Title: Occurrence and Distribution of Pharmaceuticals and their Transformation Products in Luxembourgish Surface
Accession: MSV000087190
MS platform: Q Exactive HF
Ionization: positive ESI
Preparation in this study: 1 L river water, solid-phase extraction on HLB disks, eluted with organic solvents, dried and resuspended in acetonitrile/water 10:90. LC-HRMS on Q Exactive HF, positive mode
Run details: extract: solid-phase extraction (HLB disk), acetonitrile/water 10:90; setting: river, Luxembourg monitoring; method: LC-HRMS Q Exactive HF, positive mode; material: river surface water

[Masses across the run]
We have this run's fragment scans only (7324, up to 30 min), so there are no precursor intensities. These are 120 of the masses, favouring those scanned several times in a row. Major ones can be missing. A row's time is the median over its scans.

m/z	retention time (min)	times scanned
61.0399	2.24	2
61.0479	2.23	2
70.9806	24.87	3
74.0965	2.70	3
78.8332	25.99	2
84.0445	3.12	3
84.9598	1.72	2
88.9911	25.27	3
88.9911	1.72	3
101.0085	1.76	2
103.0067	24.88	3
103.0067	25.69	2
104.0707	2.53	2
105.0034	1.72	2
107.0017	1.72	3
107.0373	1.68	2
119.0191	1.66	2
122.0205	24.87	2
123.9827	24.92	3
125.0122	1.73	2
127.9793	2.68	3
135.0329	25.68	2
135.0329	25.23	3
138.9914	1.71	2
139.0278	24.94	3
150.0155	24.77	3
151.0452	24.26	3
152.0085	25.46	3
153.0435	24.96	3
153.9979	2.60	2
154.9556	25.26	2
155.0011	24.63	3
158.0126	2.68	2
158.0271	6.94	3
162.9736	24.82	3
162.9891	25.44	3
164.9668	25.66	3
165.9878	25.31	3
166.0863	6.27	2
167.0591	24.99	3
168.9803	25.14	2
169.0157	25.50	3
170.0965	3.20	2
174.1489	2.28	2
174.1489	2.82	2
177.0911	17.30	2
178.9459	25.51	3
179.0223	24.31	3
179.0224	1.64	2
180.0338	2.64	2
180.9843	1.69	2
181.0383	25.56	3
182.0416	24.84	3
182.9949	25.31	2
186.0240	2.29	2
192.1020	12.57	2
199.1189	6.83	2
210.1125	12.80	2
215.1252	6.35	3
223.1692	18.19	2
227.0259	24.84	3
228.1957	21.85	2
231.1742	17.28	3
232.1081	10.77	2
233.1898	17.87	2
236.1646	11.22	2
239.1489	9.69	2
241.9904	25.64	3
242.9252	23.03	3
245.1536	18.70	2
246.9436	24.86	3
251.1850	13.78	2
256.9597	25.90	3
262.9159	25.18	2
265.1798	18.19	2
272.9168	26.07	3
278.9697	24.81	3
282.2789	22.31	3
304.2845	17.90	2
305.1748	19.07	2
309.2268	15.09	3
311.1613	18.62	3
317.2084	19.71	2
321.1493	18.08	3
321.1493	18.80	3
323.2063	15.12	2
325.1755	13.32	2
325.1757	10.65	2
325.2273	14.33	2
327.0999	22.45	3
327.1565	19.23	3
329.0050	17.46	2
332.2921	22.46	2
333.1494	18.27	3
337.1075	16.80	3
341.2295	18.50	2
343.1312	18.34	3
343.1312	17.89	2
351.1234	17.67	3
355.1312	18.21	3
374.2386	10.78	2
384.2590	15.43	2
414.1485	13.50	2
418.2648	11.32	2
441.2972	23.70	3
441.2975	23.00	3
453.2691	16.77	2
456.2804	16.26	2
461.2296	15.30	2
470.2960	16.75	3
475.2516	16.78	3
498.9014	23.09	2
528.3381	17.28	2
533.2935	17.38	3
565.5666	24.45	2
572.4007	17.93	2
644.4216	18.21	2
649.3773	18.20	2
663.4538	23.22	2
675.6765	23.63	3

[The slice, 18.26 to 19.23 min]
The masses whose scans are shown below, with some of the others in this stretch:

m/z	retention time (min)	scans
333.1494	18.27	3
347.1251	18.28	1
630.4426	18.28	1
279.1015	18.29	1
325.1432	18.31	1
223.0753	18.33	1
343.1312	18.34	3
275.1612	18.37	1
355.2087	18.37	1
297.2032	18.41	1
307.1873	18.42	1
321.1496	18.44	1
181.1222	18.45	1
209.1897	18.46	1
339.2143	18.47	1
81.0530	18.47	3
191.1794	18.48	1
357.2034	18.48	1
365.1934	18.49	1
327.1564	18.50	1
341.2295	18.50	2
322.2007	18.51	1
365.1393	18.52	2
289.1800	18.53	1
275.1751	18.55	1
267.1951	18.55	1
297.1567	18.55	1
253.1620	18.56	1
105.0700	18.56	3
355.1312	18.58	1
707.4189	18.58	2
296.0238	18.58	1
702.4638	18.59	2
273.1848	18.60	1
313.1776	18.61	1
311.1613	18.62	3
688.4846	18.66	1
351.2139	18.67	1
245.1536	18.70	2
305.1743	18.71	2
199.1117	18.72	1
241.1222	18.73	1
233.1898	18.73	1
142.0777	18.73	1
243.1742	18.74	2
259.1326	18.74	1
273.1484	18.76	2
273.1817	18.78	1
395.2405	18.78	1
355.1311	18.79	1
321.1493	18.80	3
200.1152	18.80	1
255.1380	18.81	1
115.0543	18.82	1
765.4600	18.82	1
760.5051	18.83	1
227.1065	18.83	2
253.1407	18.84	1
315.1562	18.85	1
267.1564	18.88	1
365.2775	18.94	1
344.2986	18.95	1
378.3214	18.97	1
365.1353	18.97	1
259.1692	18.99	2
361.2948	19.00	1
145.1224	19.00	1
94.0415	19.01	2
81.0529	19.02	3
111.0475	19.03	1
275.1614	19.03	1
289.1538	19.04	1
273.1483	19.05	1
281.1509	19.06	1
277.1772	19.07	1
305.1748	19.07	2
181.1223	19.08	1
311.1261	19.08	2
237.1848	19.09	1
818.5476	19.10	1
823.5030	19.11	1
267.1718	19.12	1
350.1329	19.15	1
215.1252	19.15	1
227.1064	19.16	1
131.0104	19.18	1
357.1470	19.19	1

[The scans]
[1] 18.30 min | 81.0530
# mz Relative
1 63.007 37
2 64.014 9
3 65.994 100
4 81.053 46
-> Tentative composition C5H6N+. The selected precursor is its M+1 isotope peak.

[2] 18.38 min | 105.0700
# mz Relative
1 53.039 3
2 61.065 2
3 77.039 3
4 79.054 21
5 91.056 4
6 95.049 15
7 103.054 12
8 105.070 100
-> The ion is C8H9+.

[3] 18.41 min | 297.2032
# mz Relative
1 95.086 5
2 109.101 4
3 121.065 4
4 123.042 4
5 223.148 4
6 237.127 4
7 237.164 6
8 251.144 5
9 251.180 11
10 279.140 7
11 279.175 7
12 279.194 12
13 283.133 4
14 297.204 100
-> Mass differences fit H2O to 279.194. Small ions: 95.086 C7H11+. No formula scored well. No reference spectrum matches.

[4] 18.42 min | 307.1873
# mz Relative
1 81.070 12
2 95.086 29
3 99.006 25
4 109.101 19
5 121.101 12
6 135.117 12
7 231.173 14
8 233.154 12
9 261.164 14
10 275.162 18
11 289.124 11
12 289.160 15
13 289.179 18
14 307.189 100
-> Tentative composition C16H28NaO4+. A better scan would help confirm this.
Assigned peaks: m/z 81.070 C6H9+; m/z 95.086 C7H11+; m/z 99.006 C2H4NaO3+; m/z 109.101 C8H13+; m/z 121.101 C9H13+; m/z 135.117 C10H15+; m/z 231.173 C14H24NaO+ loss of C2H4O3; m/z 233.154 C15H21O2+; m/z 275.162 C15H24NaO3+ loss of CH4O; m/z 289.179 C16H26NaO3+ loss of H2O; m/z 307.189 C16H28NaO4+ precursor

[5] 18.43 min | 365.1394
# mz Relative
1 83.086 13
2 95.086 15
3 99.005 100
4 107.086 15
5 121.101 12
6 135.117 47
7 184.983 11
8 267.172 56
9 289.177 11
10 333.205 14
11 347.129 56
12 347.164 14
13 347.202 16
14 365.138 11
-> Mass differences fit H2O to 347.129. Small ions: 135.117 C10H15+, 121.101 C9H13+, 107.086 C8H11+, 95.086 C7H11+, 83.086 C6H11+. No formula scored well. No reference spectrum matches.

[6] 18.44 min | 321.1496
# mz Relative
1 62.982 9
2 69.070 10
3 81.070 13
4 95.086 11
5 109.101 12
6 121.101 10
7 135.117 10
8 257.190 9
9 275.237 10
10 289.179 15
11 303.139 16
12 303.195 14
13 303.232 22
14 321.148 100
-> Mass differences fit H2O to 303.139. Small ions: 135.117 C10H15+, 121.101 C9H13+, 109.101 C8H13+, 95.086 C7H11+, 81.070 C6H9+, 69.070 C5H9+. No formula scored well. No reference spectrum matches.

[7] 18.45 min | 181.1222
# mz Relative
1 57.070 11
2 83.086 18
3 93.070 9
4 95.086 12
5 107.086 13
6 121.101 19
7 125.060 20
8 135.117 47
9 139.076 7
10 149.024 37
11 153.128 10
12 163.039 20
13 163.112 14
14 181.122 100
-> The ion is C11H17O2+.
Assigned peaks: m/z 57.070 C4H9+; m/z 83.086 C6H11+ loss of C5H6O2; m/z 93.070 C7H9+ loss of C4H8O2; m/z 95.086 C7H11+ loss of C4H6O2; m/z 107.086 C8H11+ loss of C3H6O2; m/z 121.101 C9H13+ loss of C2H4O2; m/z 125.060 C7H9O2+ loss of C4H8; m/z 135.117 C10H15+ loss of CH2O2; m/z 139.076 C8H11O2+ loss of C3H6; m/z 153.128 C10H17O+ loss of CO; m/z 163.112 C11H15O+ loss of H2O; m/z 181.122 C11H17O2+ precursor

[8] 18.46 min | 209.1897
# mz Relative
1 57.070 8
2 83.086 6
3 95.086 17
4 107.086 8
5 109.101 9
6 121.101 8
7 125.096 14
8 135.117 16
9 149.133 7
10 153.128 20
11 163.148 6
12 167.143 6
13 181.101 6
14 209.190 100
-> The ion is C14H25O+.
Assigned peaks: m/z 57.070 C4H9+; m/z 83.086 C6H11+; m/z 95.086 C7H11+; m/z 107.086 C8H11+; m/z 109.101 C8H13+; m/z 121.101 C9H13+ loss of C5H12O; m/z 125.096 C8H13O+ loss of C6H12; m/z 135.117 C10H15+ loss of C4H10O; m/z 149.133 C11H17+ loss of C3H8O; m/z 153.128 C10H17O+ loss of C4H8; m/z 163.148 C12H19+ loss of C2H6O; m/z 167.143 C11H19O+ loss of C3H6; m/z 209.190 C14H25O+ precursor

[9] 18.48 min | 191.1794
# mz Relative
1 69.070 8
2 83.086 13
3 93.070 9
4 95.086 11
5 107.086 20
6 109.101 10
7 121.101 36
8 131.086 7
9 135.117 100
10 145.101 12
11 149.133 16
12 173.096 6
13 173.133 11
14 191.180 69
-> The ion is C14H23+.
Assigned peaks: m/z 69.070 C5H9+; m/z 83.086 C6H11+; m/z 93.070 C7H9+ loss of C7H14; m/z 95.086 C7H11+ loss of C7H12; m/z 107.086 C8H11+ loss of C6H12; m/z 109.101 C8H13+ loss of C6H10; m/z 121.101 C9H13+ loss of C5H10; m/z 135.117 C10H15+ loss of C4H8; m/z 149.133 C11H17+ loss of C3H6; m/z 191.180 C14H23+ precursor

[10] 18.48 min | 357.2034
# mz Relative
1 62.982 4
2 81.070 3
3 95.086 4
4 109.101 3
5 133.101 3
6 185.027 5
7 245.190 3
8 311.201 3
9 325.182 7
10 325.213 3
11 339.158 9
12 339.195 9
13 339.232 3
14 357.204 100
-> Ion C20H30NaO4+, likely [M+Na]+ of C20H30O4; structure open.
Assigned peaks: m/z 81.070 C6H9+; m/z 95.086 C7H11+; m/z 109.101 C8H13+; m/z 133.101 C10H13+; m/z 245.190 C17H25O+; m/z 339.195 C20H28NaO3+ loss of H2O; m/z 357.204 C20H30NaO4+ precursor

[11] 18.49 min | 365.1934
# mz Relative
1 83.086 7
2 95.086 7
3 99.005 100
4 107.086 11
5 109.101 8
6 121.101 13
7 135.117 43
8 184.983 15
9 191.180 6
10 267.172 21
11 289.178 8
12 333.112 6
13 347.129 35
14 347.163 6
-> Ion C18H30NaO6+, likely [M+Na]+ of C18H30O6; structure open.
Assigned peaks: m/z 83.086 C6H11+; m/z 95.086 C7H11+; m/z 99.005 C2H4NaO3+; m/z 107.086 C8H11+; m/z 109.101 C8H13+; m/z 121.101 C9H13+; m/z 135.117 C10H15+; m/z 191.180 C14H23+; m/z 289.178 C16H26NaO3+ loss of C2H4O3

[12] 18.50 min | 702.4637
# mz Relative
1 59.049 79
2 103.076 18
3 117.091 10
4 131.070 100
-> Ion C33H68NO14+, likely [M+NH4]+ of C33H64O14; structure open. Class: Carboxylic acids and derivatives.
Assigned peaks: m/z 59.049 C3H7O+; m/z 103.076 C5H11O2+; m/z 117.091 C6H13O2+; m/z 131.070 C6H11O3+

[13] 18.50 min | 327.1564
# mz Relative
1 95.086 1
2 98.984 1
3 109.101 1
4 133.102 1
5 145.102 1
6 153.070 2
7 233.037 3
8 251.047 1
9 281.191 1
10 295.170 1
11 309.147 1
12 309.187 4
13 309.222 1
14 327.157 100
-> The ion is C18H24NaO4+. Another ion of the same compound would help confirm this.
Assigned peaks: m/z 95.086 C7H11+; m/z 109.101 C8H13+; m/z 133.102 C10H13+; m/z 145.102 C11H13+; m/z 153.070 C12H9+; m/z 309.147 C18H22NaO3+ loss of H2O; m/z 327.157 C18H24NaO4+ precursor

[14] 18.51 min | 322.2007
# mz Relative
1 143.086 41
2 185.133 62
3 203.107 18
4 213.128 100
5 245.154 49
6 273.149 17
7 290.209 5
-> Ion C18H28NO4+, likely [M+NH4]+ of C18H24O4; structure open.
Assigned peaks: m/z 143.086 C11H11+; m/z 185.133 C14H17+; m/z 203.107 C13H15O2+; m/z 213.128 C15H17O+; m/z 245.154 C16H21O2+ loss of C2H7NO2; m/z 273.149 C17H21O3+

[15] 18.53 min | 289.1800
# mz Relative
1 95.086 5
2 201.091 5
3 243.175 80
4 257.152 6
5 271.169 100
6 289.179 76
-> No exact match. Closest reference: Steviol, C=C1CC23CCC4C(C)(C(=O)O)CCCC4(C)C2CCC1(O)C3 ([M+H]+ 319.2268), shifted by -30.0470 (-C2H6). Likely C18H24O3, observed as [M+H]+. Treat the relationship as a lead only.
Assigned peaks: m/z 95.086 C7H11+; m/z 243.175 C17H23O+ loss of CH2O2; m/z 271.169 C18H23O2+ loss of H2O; m/z 289.179 C18H25O3+ precursor

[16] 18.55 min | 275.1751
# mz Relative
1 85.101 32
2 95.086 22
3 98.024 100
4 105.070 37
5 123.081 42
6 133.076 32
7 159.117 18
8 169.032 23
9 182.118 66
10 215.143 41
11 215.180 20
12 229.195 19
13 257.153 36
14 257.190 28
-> Ion C16H23N2O2+, likely [M+H]+ of C16H22N2O2; structure open.
Chance of each structure for C16H22N2O2 [M+H]+: N'-(3,3-dimethylbutan-2-yl)-N-phenylbut-2-enediamide, CC(NC(=O)C=CC(=O)Nc1ccccc1)C(C)(C)C 0.11; other 0.89
Assigned peaks: m/z 85.101 C6H13+; m/z 95.086 C7H11+; m/z 98.024 C4H4NO2+; m/z 105.070 C8H9+; m/z 123.081 C8H11O+; m/z 133.076 C8H9N2+; m/z 159.117 C12H15+; m/z 182.118 C10H16NO2+ loss of C6H7N; m/z 215.143 C15H19O+ loss of CH4N2O

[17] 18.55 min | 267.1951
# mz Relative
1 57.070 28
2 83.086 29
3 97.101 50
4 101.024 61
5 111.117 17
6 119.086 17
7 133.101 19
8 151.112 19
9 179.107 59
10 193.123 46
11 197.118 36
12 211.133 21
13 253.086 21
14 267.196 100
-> Tentative composition C16H27O3+.
Assigned peaks: m/z 57.070 C4H9+; m/z 83.086 C6H11+; m/z 97.101 C7H13+; m/z 101.024 C4H5O3+; m/z 111.117 C8H15+; m/z 119.086 C9H11+; m/z 133.101 C10H13+; m/z 151.112 C10H15O+; m/z 179.107 C11H15O2+ loss of C5H12O; m/z 193.123 C12H17O2+ loss of C4H10O; m/z 197.118 C11H17O3+ loss of C5H10; m/z 211.133 C12H19O3+ loss of C4H8; m/z 267.196 C16H27O3+ precursor

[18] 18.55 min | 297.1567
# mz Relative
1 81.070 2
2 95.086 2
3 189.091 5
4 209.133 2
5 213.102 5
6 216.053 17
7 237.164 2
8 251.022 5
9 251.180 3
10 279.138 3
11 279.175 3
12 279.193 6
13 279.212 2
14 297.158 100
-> Comes out with scan 16, and together they fit one molecule, C16H22N2O2, as [M+H]+ there and [M+Na]+ here. That would make the ion C16H22N2NaO2+.

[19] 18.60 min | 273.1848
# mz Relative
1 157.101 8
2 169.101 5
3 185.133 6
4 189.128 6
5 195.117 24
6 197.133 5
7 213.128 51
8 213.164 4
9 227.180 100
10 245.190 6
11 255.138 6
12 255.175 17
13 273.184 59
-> The ion is C18H25O2+.
Assigned peaks: m/z 157.101 C12H13+; m/z 169.101 C13H13+; m/z 185.133 C14H17+ loss of C4H8O2; m/z 189.128 C13H17O+ loss of C5H8O; m/z 195.117 C15H15+; m/z 197.133 C15H17+ loss of C3H8O2; m/z 213.128 C15H17O+ loss of C3H8O; m/z 213.164 C16H21+ loss of C2H4O2; m/z 227.180 C17H23+ loss of CH2O2; m/z 245.190 C17H25O+ loss of CO; m/z 255.175 C18H23O+ loss of H2O; m/z 273.184 C18H25O2+ precursor

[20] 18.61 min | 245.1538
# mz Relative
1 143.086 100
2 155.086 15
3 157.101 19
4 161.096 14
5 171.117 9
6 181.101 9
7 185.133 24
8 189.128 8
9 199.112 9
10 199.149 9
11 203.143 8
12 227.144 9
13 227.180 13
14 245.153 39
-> The ion is C16H21O2+.
Assigned peaks: m/z 143.086 C11H11+; m/z 155.086 C12H11+ loss of C4H10O2; m/z 157.101 C12H13+ loss of C4H8O2; m/z 161.096 C11H13O+ loss of C5H8O; m/z 171.117 C13H15+ loss of C3H6O2; m/z 181.101 C14H13+; m/z 185.133 C14H17+ loss of C2H4O2; m/z 189.128 C13H17O+ loss of C3H4O; m/z 199.112 C14H15O+ loss of C2H6O; m/z 199.149 C15H19+ loss of CH2O2; m/z 203.143 C14H19O+ loss of C2H2O; m/z 227.144 C16H19O+ loss of H2O; m/z 245.153 C16H21O2+ precursor

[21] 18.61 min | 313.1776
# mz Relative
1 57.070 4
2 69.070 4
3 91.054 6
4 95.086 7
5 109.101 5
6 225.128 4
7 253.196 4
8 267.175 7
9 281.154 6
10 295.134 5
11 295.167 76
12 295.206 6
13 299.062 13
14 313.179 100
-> Mass differences fit H2O to 295.167. Small ions: 109.101 C8H13+, 95.086 C7H11+, 91.054 C7H7+, 57.070 C4H9+. Candidate ion formulas, none certain: C13H30O6P+ 0.47. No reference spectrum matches.

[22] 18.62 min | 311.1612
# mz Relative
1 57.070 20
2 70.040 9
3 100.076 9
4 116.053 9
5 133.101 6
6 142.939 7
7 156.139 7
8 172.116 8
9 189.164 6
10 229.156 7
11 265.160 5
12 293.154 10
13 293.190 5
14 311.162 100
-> The ion is C18H24NaO3+. Another ion of the same compound would help confirm this.

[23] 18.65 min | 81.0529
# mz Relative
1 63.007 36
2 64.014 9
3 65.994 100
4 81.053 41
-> Tentative composition C5H6N+. The selected precursor is its M+1 isotope peak.

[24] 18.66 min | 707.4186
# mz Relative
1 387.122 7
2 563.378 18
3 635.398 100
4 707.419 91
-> Appears at about the same time as scan 12, and together they fit one molecule, C33H64O14, as [M+NH4]+ there and [M+Na]+ here. The ion is then C33H64NaO14+.
Assigned peaks: m/z 563.378 C27H56NaO10+; m/z 635.398 C30H60NaO12+ loss of C3H4O2; m/z 707.419 C33H64NaO14+ precursor

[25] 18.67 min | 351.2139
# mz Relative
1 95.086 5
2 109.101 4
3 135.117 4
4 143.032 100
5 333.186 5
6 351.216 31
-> Tentative composition C18H32NaO5+. Another ion of the same compound would help confirm this.
Assigned peaks: m/z 95.086 C7H11+; m/z 109.101 C8H13+; m/z 135.117 C10H15+; m/z 143.032 C4H8NaO4+; m/z 351.216 C18H32NaO5+ precursor

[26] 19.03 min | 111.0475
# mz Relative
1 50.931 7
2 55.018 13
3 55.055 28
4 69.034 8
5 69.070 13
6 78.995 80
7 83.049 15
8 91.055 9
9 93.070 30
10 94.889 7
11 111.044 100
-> No formula scored well. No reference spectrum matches.

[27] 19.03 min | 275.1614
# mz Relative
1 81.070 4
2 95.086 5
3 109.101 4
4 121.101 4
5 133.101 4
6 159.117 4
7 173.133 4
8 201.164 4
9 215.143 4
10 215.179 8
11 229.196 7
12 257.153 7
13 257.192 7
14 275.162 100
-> The ion is C15H24NaO3+. Another ion of the same compound would help confirm this.
Assigned peaks: m/z 81.070 C6H9+; m/z 95.086 C7H11+; m/z 109.101 C8H13+; m/z 121.101 C9H13+; m/z 133.101 C10H13+; m/z 159.117 C12H15+; m/z 173.133 C13H17+; m/z 201.164 C15H21+; m/z 215.143 C15H19O+; m/z 275.162 C15H24NaO3+ precursor

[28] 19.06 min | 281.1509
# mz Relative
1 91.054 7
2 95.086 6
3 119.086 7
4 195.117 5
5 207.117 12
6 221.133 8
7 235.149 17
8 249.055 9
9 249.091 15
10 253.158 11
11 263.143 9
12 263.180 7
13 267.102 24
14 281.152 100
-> The ion is C17H22NaO2+. Another ion of the same compound would help confirm this.
Assigned peaks: m/z 91.054 C7H7+; m/z 95.086 C7H11+; m/z 119.086 C9H11+; m/z 195.117 C15H15+; m/z 207.117 C16H15+; m/z 221.133 C17H17+; m/z 281.152 C17H22NaO2+ precursor

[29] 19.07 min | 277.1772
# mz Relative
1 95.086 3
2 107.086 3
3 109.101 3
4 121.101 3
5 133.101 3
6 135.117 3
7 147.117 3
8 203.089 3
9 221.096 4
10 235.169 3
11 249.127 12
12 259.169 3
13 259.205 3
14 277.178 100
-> Tentative composition C15H26NaO3+. A better scan would help confirm this.
Assigned peaks: m/z 95.086 C7H11+; m/z 107.086 C8H11+; m/z 109.101 C8H13+; m/z 121.101 C9H13+; m/z 133.101 C10H13+; m/z 135.117 C10H15+; m/z 147.117 C11H15+; m/z 235.169 C15H23O2+; m/z 277.178 C15H26NaO3+ precursor

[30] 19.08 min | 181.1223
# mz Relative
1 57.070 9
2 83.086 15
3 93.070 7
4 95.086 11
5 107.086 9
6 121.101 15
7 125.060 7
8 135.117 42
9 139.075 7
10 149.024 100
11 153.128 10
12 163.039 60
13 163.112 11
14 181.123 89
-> The ion is C11H17O2+.

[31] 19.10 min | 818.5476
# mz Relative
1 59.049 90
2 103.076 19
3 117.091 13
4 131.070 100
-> Tentative composition C39H80NO16+.
Assigned peaks: m/z 59.049 C3H7O+; m/z 103.076 C5H11O2+; m/z 117.091 C6H13O2+; m/z 131.070 C6H11O3+

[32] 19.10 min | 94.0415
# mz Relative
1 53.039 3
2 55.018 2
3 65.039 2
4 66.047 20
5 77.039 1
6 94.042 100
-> Mass differences fit CO to 66.047. Small ions: 77.039 C6H5+, 65.039 C5H5+, 55.018 C3H3O+, 53.039 C4H5+. No formula scored well. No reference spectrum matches.

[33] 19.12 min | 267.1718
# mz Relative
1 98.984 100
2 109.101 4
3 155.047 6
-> Candidate ion formulas, none certain: C12H28O4P+ 0.71; C14H28KO2+ 0.15; C17H24NaO+ 0.13. The first would be C12H27O4P as [M+H]+. Assuming C12H28O4P+: fragment formulas: 155.047 C4H12O4P+, 109.101 C8H13+, 98.984 H4O4P+. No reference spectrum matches.

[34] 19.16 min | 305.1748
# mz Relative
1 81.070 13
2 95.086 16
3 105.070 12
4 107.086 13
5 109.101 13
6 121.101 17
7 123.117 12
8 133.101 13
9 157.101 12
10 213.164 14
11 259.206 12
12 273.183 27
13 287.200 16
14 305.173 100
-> Tentative composition C18H25O4+. A better scan would help confirm this.
Assigned peaks: m/z 81.070 C6H9+; m/z 95.086 C7H11+; m/z 105.070 C8H9+; m/z 107.086 C8H11+; m/z 109.101 C8H13+; m/z 121.101 C9H13+; m/z 123.117 C9H15+; m/z 133.101 C10H13+; m/z 157.101 C12H13+; m/z 213.164 C16H21+ loss of C2H4O4; m/z 305.173 C18H25O4+ precursor

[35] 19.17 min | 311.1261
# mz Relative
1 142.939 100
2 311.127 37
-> Candidate ion formulas, none certain: C13H28O2PS2+ 0.10. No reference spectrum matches.

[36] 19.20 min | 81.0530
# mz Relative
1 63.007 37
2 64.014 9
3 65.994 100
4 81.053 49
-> Tentative composition C5H6N+. The selected precursor is its M+1 isotope peak.

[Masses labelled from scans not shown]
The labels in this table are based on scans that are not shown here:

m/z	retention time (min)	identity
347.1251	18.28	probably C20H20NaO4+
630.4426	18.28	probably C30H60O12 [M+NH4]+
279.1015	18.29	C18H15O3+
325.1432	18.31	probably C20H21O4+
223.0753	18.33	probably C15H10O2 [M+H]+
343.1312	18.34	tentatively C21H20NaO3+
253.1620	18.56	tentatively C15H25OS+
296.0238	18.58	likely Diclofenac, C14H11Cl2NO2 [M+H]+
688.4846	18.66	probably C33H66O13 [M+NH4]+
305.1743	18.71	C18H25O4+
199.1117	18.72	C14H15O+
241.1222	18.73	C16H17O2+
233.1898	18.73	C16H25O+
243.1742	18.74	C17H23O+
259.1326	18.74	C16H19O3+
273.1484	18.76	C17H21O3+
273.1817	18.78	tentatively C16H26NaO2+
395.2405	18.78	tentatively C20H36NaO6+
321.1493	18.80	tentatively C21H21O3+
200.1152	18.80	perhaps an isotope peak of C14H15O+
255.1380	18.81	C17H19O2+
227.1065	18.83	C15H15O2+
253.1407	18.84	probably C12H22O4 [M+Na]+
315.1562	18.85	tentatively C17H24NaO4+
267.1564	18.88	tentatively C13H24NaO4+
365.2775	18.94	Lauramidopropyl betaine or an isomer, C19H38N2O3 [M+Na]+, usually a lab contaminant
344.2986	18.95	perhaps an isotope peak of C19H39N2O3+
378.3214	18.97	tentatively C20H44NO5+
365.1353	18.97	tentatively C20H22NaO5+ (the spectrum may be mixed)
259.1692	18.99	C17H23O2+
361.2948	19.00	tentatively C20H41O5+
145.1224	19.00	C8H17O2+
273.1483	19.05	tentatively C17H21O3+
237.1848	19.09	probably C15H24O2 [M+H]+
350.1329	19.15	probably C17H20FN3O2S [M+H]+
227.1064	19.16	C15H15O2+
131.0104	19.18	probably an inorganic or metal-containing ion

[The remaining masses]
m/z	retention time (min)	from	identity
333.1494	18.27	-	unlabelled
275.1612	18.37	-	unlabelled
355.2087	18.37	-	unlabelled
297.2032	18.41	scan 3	unlabelled
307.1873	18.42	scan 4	tentatively C16H28NaO4+
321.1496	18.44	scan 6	unlabelled
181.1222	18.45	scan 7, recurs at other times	C11H17O2+ (perhaps background, or a peak's tail)
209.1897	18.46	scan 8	C14H25O+
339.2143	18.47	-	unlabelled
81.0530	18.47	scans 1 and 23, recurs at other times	perhaps an isotope peak of C5H6N+ (perhaps background, or a peak's tail)
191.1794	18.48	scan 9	C14H23+
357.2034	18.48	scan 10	probably C20H30O4 [M+Na]+
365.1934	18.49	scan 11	probably C18H30O6 [M+Na]+
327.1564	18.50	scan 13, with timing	probably [M+Na]+ of the molecule that gives 322.2007 (C18H24O4)
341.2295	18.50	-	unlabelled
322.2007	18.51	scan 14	probably C18H24O4 [M+NH4]+
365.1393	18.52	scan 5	unlabelled
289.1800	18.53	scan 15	probably C18H24O3 [M+H]+
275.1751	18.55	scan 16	probably C16H22N2O2 [M+H]+
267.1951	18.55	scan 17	tentatively C16H27O3+
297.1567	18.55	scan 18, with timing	probably [M+Na]+ of the molecule that gives 275.1751 (C16H22N2O2)
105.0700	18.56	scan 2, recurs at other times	probably C8H9+ (perhaps background, or a peak's tail)
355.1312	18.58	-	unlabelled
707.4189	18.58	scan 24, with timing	probably [M+Na]+ of the molecule that gives 702.4638 (C33H64O14)
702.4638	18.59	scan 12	probably C33H64O14 [M+NH4]+
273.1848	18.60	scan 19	C18H25O2+
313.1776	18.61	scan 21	unlabelled
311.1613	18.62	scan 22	probably C18H24NaO3+
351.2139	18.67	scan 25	tentatively C18H32NaO5+
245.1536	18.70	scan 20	C16H21O2+
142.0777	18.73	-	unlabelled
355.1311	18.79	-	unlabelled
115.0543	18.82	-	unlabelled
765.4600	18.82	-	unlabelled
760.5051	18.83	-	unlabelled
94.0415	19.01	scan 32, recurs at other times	unlabelled (perhaps background, or a peak's tail)
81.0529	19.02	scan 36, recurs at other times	perhaps an isotope peak of C5H6N+ (perhaps background, or a peak's tail)
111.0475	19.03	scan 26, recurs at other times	unlabelled (perhaps background, or a peak's tail)
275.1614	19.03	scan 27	probably C15H24NaO3+
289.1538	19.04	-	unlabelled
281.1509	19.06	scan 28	probably C17H22NaO2+
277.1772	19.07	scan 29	tentatively C15H26NaO3+
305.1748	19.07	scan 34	tentatively C18H25O4+
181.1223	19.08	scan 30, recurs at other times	probably C11H17O2+ (perhaps background, or a peak's tail)
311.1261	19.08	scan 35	unlabelled
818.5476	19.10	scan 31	tentatively C39H80NO16+
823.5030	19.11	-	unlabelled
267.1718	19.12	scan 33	unlabelled
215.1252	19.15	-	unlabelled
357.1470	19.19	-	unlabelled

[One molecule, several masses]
- At 18.51 min, 2 masses probably come from one molecule, C18H24O4: 322.2007 [M+NH4]+ and 327.1564 [M+Na]+.
- At 18.55 min, 2 masses probably come from one molecule, C16H22N2O2: 275.1751 [M+H]+ and 297.1567 [M+Na]+.
- At 18.59 min, 2 masses probably come from one molecule, C33H64O14: 702.4638 [M+NH4]+ and 707.4189 [M+Na]+.